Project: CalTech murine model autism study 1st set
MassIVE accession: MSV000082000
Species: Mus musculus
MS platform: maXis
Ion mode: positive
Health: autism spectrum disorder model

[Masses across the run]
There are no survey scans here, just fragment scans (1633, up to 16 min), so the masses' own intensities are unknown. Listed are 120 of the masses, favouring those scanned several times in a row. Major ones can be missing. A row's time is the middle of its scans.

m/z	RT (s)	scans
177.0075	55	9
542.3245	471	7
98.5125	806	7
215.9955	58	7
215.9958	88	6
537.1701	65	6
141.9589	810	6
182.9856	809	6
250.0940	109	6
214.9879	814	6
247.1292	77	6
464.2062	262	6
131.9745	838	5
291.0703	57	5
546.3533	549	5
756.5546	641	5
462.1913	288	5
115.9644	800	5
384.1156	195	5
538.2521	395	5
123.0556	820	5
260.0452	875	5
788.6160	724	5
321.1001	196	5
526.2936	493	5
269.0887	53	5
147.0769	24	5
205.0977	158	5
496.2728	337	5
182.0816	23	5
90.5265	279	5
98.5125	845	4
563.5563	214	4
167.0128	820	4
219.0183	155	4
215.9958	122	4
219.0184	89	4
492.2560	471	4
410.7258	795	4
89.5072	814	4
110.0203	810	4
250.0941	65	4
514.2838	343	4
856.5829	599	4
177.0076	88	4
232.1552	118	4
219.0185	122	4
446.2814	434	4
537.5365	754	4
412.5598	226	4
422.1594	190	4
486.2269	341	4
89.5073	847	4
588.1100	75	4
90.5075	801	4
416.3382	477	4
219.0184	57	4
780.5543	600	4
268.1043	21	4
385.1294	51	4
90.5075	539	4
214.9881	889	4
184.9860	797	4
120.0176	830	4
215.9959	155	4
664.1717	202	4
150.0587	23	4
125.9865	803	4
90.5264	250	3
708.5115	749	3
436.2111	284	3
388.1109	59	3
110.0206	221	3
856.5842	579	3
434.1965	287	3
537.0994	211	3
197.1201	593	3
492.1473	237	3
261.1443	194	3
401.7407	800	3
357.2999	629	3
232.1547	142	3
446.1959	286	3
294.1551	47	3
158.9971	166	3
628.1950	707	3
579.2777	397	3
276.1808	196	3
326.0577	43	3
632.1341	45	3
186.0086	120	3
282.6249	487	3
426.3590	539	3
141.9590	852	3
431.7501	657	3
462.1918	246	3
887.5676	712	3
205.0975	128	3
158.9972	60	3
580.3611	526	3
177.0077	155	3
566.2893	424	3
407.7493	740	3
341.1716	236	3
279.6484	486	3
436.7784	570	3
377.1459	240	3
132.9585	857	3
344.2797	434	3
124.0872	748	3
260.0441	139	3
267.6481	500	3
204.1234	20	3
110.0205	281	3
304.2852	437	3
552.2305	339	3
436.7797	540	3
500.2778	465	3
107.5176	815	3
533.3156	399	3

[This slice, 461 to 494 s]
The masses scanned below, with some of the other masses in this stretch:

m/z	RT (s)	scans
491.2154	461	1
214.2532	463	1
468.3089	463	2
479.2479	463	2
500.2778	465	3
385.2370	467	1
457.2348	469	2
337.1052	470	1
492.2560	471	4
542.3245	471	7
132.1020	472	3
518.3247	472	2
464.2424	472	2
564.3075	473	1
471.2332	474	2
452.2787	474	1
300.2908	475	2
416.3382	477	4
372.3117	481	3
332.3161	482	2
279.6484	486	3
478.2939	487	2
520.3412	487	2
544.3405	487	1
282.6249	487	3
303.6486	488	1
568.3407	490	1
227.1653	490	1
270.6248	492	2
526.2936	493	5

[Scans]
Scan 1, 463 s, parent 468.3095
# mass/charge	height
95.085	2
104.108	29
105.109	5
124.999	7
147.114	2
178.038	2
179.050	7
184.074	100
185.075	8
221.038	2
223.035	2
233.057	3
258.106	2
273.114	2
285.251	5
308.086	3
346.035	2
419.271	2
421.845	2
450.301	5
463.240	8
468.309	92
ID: Ion formula C22H47NO7P+; adduct and structure open. Estimated probability 0.91.

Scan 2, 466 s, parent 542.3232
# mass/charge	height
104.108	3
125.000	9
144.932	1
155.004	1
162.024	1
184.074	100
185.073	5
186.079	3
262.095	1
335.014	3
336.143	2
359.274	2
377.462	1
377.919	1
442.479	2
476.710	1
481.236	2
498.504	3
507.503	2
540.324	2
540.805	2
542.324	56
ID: Fragments are those of a lysophosphatidylcholine. Mass fits LPC 20:5, C28H48NO7P, as [M+H]+. The chain is known only by its carbons and double bonds.

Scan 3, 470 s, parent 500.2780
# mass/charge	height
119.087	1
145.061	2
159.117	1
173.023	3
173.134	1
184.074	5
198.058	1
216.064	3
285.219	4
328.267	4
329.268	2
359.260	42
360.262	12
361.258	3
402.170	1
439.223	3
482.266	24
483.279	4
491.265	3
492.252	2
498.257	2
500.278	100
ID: Neutral losses: H2O to 482.266, C2H8NO4P to 359.260. Ion formula C25H43NO7P+; adduct and structure open. This scan alone may not settle the call.

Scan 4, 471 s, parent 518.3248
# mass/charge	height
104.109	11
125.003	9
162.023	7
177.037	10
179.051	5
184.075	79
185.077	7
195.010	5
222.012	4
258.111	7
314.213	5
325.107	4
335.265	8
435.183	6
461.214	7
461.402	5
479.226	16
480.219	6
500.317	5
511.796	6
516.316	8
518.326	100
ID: Tentatively the lipid LPC 18:3 (C26H48NO7P, [M+H]+). Estimated probability 0.58.

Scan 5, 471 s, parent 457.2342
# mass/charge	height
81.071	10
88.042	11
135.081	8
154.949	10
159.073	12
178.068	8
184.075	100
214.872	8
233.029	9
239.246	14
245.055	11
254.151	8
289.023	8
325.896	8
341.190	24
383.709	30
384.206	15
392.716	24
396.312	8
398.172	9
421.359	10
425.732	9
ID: Low-mass fragments fit 135.081 C9H11O+.

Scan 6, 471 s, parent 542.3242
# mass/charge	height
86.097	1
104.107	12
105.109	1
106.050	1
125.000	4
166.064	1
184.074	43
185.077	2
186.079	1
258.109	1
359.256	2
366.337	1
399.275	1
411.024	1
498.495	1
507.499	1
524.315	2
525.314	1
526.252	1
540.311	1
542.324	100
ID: [M+H]+ of LPC 20:5, C28H48NO7P (rule-based lipid annotation).

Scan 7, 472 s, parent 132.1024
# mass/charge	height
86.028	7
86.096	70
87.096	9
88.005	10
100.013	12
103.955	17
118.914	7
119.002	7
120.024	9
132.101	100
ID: Neutral losses: CH2O2 to 86.096. C6H14NO2+; most likely C6H13NO2 as [M+H]+. No structure assigned.

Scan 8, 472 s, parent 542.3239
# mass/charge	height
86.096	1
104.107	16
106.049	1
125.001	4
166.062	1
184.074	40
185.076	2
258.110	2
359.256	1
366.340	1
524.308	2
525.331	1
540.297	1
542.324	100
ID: LPC 20:5, C28H48NO7P, [M+H]+; lysophosphatidylcholine by its class-specific fragments.

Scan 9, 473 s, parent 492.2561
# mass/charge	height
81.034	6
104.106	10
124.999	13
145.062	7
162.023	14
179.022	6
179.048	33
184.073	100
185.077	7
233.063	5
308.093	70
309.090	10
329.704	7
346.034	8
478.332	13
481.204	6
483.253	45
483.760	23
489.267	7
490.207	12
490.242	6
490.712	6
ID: Low-mass fragments fit 104.106 C5H14NO+, 81.034 C5H5O+.

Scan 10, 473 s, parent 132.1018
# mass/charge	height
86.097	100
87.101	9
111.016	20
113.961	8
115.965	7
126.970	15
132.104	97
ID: Neutral losses: CH2O2 to 86.097. Low-mass fragments fit 86.097 C5H12N+. Often a marker: 86.097 (leucine or isoleucine immonium); isomers are possible. Ranked ion formulas (unconfirmed): C6H14NO2+, score 0.35.

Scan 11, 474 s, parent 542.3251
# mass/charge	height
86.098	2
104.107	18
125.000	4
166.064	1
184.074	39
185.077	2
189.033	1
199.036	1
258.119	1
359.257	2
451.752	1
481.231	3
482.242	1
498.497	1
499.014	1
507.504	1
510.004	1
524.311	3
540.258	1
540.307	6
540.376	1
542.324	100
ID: LPC 20:5, C28H48NO7P, [M+H]+; lysophosphatidylcholine by its class-specific fragments. Double-bond position and branching are not determined.

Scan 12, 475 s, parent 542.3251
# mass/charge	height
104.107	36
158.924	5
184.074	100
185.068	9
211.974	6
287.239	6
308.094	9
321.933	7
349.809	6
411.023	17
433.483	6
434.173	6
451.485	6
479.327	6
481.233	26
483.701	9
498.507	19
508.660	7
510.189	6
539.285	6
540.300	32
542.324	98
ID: Level 3: LPC 20:5 | C28H48NO7P | [M+H]+.

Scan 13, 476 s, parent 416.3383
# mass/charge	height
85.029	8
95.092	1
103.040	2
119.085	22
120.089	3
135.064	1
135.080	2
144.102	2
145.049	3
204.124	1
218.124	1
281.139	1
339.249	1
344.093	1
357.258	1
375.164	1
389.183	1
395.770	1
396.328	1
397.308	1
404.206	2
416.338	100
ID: Ion formula C23H46NO5+; adduct and structure open. This scan alone may not settle the call. Estimated probability 0.93.

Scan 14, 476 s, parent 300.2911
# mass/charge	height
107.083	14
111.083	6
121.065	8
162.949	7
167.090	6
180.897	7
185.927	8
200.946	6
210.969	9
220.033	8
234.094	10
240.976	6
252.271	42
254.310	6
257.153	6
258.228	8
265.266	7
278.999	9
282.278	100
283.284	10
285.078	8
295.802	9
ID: Ion formula C18H38NO2+; adduct and structure open. Estimated probability 0.97.

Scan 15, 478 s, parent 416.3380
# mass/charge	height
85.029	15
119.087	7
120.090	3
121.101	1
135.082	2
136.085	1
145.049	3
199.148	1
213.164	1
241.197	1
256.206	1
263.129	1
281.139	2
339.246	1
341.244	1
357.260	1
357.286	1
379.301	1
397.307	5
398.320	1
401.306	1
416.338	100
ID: Ion formula probably C23H46NO5+. This scan alone may not settle the call.

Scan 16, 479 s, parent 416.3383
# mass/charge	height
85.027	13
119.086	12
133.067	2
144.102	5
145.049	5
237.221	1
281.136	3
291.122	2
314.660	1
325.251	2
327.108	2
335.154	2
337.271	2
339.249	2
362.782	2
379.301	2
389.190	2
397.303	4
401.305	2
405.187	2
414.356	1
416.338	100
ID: acylcarnitine; CAR 16:0;O; C23H45NO5; [M+H]+. The places of the oxygens and of any double bond are not determined.

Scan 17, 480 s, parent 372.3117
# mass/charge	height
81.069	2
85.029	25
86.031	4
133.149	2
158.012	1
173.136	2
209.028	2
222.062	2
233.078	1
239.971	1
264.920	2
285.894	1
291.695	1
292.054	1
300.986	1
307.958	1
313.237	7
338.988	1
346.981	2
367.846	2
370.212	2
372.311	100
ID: Ion formula C21H42NO4+; adduct and structure open. Estimated probability 0.98. Likely class: Fatty Acyls.

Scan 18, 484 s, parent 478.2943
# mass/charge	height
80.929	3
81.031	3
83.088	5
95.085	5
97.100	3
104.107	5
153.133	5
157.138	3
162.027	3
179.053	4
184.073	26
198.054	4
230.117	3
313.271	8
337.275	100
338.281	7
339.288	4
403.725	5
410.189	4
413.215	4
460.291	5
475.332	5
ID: Neutral losses: C2H8NO4P to 337.275. Ion formula probably C23H45NO7P+. Estimated probability 0.80.

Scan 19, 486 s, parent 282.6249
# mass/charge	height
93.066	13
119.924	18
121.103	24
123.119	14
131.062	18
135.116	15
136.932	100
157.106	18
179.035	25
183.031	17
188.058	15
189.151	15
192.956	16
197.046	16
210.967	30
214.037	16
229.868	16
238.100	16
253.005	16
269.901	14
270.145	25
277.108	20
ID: Reads as inorganic or metal-containing ion. This scan alone may not settle the call. Estimated probability 0.70.

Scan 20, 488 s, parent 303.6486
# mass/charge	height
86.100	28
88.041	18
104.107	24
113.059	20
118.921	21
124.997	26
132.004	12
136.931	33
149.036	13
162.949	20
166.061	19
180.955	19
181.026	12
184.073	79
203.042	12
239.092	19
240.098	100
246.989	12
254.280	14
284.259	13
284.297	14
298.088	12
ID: No confident match or formula.

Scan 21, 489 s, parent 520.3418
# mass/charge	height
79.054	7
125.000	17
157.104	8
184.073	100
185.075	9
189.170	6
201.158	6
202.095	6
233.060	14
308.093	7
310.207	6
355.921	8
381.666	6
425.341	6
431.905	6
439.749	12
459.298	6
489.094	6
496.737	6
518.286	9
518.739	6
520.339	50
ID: Tentatively the lipid LPC 18:2 (C26H50NO7P, [M+H]+). Estimated probability 0.58.

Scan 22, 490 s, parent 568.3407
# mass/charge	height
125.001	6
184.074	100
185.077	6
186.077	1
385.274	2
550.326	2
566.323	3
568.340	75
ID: Ion formula C30H51NO7P+; adduct and structure open. Estimated probability 0.99. Likely class: Glycerophospholipids.

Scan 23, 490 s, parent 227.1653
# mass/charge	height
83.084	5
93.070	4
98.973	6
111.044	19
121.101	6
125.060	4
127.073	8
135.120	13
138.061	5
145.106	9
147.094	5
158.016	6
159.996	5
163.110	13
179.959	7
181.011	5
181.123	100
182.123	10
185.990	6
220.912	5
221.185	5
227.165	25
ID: Neutral losses: C2H6O to 181.123. C13H23O3+; most likely C13H22O3 as [M+H]+. No structure assigned. This scan alone may not settle the call. Estimated probability 0.91.

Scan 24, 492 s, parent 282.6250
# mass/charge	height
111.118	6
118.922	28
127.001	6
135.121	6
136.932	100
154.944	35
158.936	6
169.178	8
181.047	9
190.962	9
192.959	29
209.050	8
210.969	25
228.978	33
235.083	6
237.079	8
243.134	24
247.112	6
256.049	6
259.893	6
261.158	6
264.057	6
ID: Reads as inorganic or metal-containing ion. Estimated probability 0.80.

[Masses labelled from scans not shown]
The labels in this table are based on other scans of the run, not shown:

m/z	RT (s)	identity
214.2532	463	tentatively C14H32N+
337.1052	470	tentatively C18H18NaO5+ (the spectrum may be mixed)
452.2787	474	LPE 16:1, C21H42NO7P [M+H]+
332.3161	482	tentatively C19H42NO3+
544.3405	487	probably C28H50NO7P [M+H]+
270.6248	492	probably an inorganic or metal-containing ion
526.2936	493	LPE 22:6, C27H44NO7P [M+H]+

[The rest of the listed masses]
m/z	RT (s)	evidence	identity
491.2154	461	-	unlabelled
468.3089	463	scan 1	C22H47NO7P+
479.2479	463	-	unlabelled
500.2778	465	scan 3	probably C25H43NO7P+
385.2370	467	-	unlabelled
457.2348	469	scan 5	unlabelled
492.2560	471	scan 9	unlabelled
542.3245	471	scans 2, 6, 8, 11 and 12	LPC 20:5, C28H48NO7P [M+H]+
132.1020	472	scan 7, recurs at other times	probably C6H13NO2 [M+H]+ (perhaps background, or a peak's tail)
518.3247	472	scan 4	tentatively LPC 18:3, C26H48NO7P [M+H]+
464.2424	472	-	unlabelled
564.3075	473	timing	probably [M+Na]+ of the molecule that gives 542.3245 (LPC 20:5)
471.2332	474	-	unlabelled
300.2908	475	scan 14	C18H38NO2+
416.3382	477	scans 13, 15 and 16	CAR 16:0;O, C23H45NO5 [M+H]+
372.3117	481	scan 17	C21H42NO4+
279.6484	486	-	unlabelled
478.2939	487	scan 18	tentatively C23H45NO7P+
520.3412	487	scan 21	tentatively LPC 18:2, C26H50NO7P [M+H]+
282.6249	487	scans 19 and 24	probably an inorganic or metal-containing ion
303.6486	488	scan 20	unlabelled
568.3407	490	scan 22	C30H51NO7P+
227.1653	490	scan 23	probably C13H22O3 [M+H]+

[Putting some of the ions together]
- At 471 s, 2 masses probably come from one molecule, LPC 20:5 (C28H48NO7P): 542.3245 [M+H]+ and 564.3075 [M+Na]+.